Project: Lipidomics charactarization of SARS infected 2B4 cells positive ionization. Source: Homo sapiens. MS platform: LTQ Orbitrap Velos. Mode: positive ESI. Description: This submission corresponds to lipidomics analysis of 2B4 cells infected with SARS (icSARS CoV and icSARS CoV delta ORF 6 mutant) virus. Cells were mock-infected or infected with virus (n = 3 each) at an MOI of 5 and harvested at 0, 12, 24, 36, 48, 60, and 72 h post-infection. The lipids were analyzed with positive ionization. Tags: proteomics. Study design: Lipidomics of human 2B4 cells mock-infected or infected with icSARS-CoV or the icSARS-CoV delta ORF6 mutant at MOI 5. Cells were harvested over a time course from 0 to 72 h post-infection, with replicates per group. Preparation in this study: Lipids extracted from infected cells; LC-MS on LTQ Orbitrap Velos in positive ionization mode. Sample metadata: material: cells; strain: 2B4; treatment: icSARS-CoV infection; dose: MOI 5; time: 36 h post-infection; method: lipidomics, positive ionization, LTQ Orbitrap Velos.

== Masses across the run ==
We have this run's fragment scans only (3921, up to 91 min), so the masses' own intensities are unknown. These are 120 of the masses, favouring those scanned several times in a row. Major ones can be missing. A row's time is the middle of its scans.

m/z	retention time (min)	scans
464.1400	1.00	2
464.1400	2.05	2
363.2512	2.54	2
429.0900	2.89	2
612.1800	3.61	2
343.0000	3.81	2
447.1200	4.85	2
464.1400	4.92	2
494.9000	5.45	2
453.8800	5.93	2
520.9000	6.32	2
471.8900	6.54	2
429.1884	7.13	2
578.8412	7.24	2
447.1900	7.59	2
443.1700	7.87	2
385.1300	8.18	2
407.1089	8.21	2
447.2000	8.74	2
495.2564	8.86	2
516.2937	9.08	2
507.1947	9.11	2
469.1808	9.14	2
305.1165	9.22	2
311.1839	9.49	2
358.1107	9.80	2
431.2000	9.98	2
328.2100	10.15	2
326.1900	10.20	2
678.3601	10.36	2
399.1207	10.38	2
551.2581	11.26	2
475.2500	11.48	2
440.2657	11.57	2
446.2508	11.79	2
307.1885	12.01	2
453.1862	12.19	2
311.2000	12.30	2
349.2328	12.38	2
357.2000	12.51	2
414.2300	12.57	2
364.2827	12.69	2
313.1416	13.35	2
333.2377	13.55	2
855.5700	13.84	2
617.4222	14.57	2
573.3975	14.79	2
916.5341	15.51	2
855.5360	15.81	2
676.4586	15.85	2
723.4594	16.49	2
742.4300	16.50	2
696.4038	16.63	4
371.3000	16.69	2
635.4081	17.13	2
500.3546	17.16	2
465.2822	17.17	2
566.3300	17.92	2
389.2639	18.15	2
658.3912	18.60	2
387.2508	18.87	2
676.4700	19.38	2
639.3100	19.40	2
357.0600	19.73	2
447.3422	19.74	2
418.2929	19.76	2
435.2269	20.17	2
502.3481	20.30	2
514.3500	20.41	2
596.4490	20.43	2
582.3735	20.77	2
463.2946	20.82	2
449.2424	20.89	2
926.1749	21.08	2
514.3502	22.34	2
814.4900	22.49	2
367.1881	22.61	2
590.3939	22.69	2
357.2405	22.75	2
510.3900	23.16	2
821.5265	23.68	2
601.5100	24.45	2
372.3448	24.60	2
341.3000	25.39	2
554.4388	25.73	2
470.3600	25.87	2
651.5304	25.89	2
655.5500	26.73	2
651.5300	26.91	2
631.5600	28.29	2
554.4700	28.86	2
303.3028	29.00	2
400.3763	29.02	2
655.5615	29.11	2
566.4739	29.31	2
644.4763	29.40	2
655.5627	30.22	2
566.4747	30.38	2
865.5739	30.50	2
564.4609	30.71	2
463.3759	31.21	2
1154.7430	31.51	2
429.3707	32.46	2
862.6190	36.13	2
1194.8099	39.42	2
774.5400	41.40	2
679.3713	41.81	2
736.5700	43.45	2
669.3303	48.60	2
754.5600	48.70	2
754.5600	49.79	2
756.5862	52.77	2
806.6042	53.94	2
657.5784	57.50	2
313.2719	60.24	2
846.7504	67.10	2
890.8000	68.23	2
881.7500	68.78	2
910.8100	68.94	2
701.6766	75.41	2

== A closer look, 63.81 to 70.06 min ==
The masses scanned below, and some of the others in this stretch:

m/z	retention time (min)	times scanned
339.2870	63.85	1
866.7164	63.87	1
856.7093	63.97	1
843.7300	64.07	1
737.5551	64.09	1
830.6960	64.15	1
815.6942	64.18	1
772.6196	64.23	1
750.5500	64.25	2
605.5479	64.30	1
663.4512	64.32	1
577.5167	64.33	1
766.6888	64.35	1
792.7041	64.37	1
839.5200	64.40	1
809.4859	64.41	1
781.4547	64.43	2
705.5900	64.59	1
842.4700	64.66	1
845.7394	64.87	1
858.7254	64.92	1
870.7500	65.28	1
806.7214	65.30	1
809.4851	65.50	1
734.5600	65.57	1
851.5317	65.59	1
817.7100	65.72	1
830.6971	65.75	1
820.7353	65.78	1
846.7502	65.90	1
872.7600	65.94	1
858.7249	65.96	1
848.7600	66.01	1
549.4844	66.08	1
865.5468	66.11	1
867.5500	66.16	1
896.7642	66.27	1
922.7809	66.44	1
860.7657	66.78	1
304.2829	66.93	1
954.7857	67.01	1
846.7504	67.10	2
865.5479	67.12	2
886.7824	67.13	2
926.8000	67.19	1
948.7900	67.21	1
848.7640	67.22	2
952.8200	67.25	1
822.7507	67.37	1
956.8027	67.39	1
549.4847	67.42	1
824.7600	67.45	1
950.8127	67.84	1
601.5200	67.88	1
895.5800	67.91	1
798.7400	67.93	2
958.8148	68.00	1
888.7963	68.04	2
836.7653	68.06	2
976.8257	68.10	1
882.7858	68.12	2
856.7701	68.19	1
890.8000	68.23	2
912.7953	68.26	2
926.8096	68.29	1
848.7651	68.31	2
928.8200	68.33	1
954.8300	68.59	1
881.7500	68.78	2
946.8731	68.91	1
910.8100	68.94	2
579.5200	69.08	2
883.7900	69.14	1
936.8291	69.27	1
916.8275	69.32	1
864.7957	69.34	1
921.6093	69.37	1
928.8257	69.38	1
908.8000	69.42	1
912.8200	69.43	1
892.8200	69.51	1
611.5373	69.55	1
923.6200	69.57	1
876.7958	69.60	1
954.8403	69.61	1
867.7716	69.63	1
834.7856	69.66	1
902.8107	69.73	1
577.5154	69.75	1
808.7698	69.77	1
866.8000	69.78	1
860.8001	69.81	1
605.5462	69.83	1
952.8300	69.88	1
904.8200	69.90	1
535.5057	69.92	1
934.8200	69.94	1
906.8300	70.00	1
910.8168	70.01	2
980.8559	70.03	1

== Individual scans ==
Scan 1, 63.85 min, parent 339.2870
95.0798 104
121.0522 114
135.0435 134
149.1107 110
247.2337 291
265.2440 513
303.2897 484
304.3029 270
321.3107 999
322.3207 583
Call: The ion is C21H39O3+. This scan alone may not settle the call. Some main peaks are unassigned, so the spectrum may be mixed.

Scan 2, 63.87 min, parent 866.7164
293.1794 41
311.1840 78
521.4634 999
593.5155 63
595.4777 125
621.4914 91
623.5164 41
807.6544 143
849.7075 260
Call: Best ion formula, uncertain: C55H96NO6+.

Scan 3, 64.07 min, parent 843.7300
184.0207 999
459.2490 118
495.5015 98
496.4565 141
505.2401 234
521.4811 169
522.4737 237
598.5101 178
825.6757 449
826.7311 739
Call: Best ion formula, uncertain: C49H100N2O6P+. This scan alone may not settle the call. Some main peaks are unassigned, so the spectrum may be mixed.

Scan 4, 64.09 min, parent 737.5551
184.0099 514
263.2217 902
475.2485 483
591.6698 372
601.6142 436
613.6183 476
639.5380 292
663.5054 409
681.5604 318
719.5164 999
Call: Best ion formula, uncertain: C42H78N2O6P+. This scan alone may not settle the call.

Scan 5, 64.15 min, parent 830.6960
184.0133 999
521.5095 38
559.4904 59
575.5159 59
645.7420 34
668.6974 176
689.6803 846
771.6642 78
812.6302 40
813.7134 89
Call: Best ion formula, uncertain: C48H97NO7P+.

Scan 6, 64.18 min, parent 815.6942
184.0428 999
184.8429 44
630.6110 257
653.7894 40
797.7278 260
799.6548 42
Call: A weak lead: SM 42:1;O2, C47H96N2O6P, [M]+. This scan alone may not settle the call. (p = 0.63)

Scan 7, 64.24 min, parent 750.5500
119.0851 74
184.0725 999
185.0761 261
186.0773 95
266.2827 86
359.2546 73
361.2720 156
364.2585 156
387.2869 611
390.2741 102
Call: By mass alone: 119.0851 C9H11+.

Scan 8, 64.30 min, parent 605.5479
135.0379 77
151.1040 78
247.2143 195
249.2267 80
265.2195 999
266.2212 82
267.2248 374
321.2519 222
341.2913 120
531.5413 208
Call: The ion is C39H73O4+. This scan alone may not settle the call.

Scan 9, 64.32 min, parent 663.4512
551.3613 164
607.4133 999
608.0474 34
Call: The ion is C42H64O4P+. This scan alone may not settle the call. Some main peaks are unassigned, so the spectrum may be mixed.

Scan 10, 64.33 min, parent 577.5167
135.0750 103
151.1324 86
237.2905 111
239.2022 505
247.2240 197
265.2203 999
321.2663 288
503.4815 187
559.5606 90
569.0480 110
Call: Best ion formula, uncertain: C37H69O4+. This scan alone may not settle the call.

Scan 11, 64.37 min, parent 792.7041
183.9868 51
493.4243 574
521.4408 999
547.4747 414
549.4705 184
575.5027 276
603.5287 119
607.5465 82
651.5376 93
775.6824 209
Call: The ion is C49H94NO6+. (p = 0.95). Class: Glycerolipids.
Peak formulas, by exact mass: 493.4243 C31H57O4+; 521.4408 C32H59NO4+•; 549.4705 C34H63NO4+•; 575.5027 C37H67O4+

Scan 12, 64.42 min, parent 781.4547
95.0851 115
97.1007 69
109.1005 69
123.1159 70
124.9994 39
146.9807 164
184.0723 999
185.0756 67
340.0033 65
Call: By mass alone: 123.1159 C9H15+, 109.1005 C8H13+, 97.1007 C7H13+, 95.0851 C7H11+.

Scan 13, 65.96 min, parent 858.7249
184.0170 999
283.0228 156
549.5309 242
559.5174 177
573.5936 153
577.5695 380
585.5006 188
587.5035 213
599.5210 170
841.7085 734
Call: Not annotated.

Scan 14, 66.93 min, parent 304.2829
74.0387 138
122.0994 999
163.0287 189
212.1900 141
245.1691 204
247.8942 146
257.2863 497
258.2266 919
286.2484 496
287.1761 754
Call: Best ion formula, uncertain: C17H38NO3+.

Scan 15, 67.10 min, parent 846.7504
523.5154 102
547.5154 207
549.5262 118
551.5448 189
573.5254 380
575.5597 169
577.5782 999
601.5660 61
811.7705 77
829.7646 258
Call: Best ion formula, uncertain: C53H100NO6+.

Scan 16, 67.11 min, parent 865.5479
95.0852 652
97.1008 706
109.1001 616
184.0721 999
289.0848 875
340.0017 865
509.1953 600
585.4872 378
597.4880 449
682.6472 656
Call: By mass alone: 109.1001 C8H13+, 97.1008 C7H13+, 95.0852 C7H11+.

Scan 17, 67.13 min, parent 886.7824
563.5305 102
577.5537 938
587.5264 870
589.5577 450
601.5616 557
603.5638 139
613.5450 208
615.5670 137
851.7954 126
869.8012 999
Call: The ion is C56H104NO6+. (p = 0.95). Class: Glycerolipids.
Peak formulas, by exact mass: 577.5537 C38H73O3+; 587.5264 C38H69NO3+•; 615.5670 C41H75O3+

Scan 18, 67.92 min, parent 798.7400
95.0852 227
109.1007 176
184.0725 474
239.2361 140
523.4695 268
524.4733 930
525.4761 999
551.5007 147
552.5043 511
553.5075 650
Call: By mass alone: 109.1007 C8H13+, 95.0852 C7H11+.

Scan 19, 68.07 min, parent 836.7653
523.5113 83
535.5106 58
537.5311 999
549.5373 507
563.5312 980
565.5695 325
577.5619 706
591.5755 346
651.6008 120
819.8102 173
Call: The ion is C52H102NO6+. This scan alone may not settle the call.

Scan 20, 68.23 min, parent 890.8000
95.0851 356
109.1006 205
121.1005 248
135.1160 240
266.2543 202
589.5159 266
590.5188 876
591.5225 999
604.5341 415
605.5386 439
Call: By mass alone: 135.1160 C10H15+, 121.1005 C9H13+, 109.1006 C8H13+, 95.0851 C7H11+.

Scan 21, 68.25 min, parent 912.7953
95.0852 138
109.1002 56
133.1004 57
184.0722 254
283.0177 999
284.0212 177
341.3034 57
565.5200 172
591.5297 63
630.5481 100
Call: Best ion formula, uncertain: C58H106NO6+. This scan alone may not settle the call.

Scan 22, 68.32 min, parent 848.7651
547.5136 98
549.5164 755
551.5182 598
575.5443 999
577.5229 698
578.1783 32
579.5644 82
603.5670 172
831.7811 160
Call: Best ion formula, uncertain: C53H102NO6+.

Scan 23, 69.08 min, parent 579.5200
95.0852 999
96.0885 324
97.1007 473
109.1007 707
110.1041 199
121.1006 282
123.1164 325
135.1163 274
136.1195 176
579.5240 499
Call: By mass alone: 135.1163 C10H15+, 123.1164 C9H15+, 121.1006 C9H13+, 109.1007 C8H13+, 97.1007 C7H13+, 95.0852 C7H11+.

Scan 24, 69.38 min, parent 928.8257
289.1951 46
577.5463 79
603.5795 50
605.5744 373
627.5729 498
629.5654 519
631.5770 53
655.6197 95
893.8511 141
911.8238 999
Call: The ion is C59H110NO6+. This scan alone may not settle the call.

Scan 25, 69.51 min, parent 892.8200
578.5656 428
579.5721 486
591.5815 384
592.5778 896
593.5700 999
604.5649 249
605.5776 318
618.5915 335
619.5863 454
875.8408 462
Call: Best ion formula, uncertain: C56H108NO6+. What was isolated is the M+2 isotope of that ion. (p = 0.73)

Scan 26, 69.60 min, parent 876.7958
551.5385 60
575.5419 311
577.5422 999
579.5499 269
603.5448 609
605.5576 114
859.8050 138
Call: The ion is C55H106NO6+. This scan alone may not settle the call.

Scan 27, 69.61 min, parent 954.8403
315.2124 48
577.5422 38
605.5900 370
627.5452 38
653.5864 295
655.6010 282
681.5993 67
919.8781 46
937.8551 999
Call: Best ion formula, uncertain: C61H112NO6+. This scan alone may not settle the call. Some main peaks are unassigned, so the spectrum may be mixed.

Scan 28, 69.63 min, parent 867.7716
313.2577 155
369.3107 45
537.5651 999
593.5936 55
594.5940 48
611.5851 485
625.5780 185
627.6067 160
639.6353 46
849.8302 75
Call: Best ion formula, uncertain: C57H103O5+. This scan alone may not settle the call.

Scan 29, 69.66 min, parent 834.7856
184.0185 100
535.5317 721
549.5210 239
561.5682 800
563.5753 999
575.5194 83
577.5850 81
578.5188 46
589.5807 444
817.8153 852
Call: Best ion formula, uncertain: C53H104NO5+. This scan alone may not settle the call.

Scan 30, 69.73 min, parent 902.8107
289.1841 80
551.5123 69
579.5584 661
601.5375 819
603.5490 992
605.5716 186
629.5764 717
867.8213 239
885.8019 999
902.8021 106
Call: Best ion formula, uncertain: C57H108NO6+.

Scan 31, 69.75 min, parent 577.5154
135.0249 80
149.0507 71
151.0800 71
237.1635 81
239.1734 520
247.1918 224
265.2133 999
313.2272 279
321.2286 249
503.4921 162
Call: Best ion formula, uncertain: C37H69O4+. This scan alone may not settle the call.

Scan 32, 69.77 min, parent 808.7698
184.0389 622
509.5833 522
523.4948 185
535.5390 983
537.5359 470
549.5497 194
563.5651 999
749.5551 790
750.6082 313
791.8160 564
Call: Best ion formula, uncertain: C51H102NO5+.

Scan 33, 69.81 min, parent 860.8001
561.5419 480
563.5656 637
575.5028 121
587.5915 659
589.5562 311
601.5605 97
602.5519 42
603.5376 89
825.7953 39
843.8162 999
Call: Best ion formula, uncertain: C55H106NO5+. This scan alone may not settle the call.

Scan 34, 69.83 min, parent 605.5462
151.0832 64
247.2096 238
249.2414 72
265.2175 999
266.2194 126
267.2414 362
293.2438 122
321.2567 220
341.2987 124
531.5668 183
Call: The ion is C39H73O4+. This scan alone may not settle the call.

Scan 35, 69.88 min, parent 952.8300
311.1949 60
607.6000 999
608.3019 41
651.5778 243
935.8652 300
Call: The ion is C61H110NO6+. (p = 0.94). Class: Glycerolipids. This scan alone may not settle the call.
Peak formulas, by exact mass: 607.6000 C40H79O3+

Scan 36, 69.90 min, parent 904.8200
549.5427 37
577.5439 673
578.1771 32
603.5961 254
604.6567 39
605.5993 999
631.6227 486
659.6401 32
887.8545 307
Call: The ion is C57H108NO6+. What was isolated is the M+2 isotope of that ion.

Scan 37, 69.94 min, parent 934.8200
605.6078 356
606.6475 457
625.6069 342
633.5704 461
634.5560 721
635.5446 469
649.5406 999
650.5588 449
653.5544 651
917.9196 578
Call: Best ion formula, uncertain: C61H108NO5+. Another ion of the same compound would help confirm this. (p = 0.50).
Peak formulas, by exact mass: 635.5446 C39H73NO5+•; 649.5406 C43H71NO3+•; 650.5588 C44H74O3+•

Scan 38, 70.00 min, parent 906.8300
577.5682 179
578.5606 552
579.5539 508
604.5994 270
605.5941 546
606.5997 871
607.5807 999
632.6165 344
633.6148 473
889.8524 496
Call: Best ion formula, uncertain: C57H110NO6+. What was isolated is the M+2 isotope of that ion.

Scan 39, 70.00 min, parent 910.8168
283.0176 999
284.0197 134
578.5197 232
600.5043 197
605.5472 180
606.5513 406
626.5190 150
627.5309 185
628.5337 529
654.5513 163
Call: Best ion formula, uncertain: C59H108NO5+. This scan alone may not settle the call.

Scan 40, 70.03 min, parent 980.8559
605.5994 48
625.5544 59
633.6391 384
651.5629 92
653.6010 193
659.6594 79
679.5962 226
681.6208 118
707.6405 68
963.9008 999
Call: Best ion formula, uncertain: C63H114NO6+. This scan alone may not settle the call. Some main peaks are unassigned, so the spectrum may be mixed.

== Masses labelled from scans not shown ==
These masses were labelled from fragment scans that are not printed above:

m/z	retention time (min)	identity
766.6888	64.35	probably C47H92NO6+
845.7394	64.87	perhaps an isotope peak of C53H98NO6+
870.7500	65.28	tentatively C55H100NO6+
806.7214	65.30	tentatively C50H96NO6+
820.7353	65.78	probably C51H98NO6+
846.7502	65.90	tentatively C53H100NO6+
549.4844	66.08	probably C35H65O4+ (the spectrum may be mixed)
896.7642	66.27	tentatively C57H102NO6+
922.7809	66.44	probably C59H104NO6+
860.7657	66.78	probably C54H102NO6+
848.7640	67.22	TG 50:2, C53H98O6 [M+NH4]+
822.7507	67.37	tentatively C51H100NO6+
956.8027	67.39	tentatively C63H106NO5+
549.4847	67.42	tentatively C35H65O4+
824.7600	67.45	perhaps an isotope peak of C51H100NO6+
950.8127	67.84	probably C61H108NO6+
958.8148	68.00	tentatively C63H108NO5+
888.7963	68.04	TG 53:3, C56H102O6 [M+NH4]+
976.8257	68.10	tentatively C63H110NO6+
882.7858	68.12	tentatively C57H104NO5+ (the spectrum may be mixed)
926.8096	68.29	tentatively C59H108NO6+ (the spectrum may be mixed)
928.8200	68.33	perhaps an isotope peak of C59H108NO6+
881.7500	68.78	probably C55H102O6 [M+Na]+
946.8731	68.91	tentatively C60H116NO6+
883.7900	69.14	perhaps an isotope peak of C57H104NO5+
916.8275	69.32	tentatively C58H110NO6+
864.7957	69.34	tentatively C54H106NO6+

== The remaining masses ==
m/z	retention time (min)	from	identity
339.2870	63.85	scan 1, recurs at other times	probably C21H39O3+ (the spectrum may be mixed) (perhaps background, or a peak's tail)
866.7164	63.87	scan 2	tentatively C55H96NO6+
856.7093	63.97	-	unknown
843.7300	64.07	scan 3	tentatively C49H100N2O6P+ (the spectrum may be mixed)
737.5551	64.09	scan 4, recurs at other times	tentatively C42H78N2O6P+ (perhaps background, or a peak's tail)
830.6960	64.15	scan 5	tentatively C48H97NO7P+
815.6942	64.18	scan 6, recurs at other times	tentatively SM 42:1;O2, C47H96N2O6P [M]+ (perhaps background, or a peak's tail)
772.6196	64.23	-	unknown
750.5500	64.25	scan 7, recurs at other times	unknown (perhaps background, or a peak's tail)
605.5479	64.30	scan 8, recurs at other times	probably C39H73O4+ (perhaps background, or a peak's tail)
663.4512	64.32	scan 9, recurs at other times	probably C42H64O4P+ (the spectrum may be mixed) (perhaps background, or a peak's tail)
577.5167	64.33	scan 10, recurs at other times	tentatively C37H69O4+ (perhaps background, or a peak's tail)
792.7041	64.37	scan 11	C49H94NO6+
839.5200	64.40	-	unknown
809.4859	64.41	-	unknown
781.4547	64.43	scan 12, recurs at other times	unknown (perhaps background, or a peak's tail)
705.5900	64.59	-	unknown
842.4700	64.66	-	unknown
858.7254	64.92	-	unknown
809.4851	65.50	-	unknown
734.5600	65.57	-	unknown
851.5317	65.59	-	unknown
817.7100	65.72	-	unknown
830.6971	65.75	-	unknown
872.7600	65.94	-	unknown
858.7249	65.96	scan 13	unknown
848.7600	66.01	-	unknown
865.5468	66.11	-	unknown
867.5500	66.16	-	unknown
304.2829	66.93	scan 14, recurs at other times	tentatively C17H38NO3+ (perhaps background, or a peak's tail)
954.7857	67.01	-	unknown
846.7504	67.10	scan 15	tentatively C53H100NO6+
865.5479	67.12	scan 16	unknown
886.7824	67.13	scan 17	C56H104NO6+
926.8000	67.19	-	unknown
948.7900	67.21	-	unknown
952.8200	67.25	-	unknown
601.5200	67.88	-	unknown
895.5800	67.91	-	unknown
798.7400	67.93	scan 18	unknown
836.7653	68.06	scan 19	probably C52H102NO6+
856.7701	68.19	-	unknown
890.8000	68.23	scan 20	unknown
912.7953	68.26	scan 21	tentatively C58H106NO6+
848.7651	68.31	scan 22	tentatively C53H102NO6+
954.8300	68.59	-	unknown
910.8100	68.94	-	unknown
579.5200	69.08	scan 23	unknown
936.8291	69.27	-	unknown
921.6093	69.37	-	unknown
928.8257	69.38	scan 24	probably C59H110NO6+
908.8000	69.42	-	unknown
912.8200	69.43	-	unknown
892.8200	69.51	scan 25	perhaps an isotope peak of C56H108NO6+
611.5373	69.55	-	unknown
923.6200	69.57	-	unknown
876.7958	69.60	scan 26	probably C55H106NO6+
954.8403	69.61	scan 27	tentatively C61H112NO6+ (the spectrum may be mixed)
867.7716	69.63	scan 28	tentatively C57H103O5+
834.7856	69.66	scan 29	tentatively C53H104NO5+
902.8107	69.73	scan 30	tentatively C57H108NO6+
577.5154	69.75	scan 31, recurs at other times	tentatively C37H69O4+ (perhaps background, or a peak's tail)
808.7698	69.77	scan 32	tentatively C51H102NO5+
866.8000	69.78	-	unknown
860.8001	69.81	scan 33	tentatively C55H106NO5+
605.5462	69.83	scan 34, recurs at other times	probably C39H73O4+ (perhaps background, or a peak's tail)
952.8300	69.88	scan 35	probably C61H110NO6+
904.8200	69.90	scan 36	perhaps an isotope peak of C57H108NO6+
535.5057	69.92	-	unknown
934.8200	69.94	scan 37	tentatively C61H108NO5+
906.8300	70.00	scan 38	perhaps an isotope peak of C57H110NO6+
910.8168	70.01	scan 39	tentatively C59H108NO5+
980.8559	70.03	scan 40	tentatively C63H114NO6+ (the spectrum may be mixed)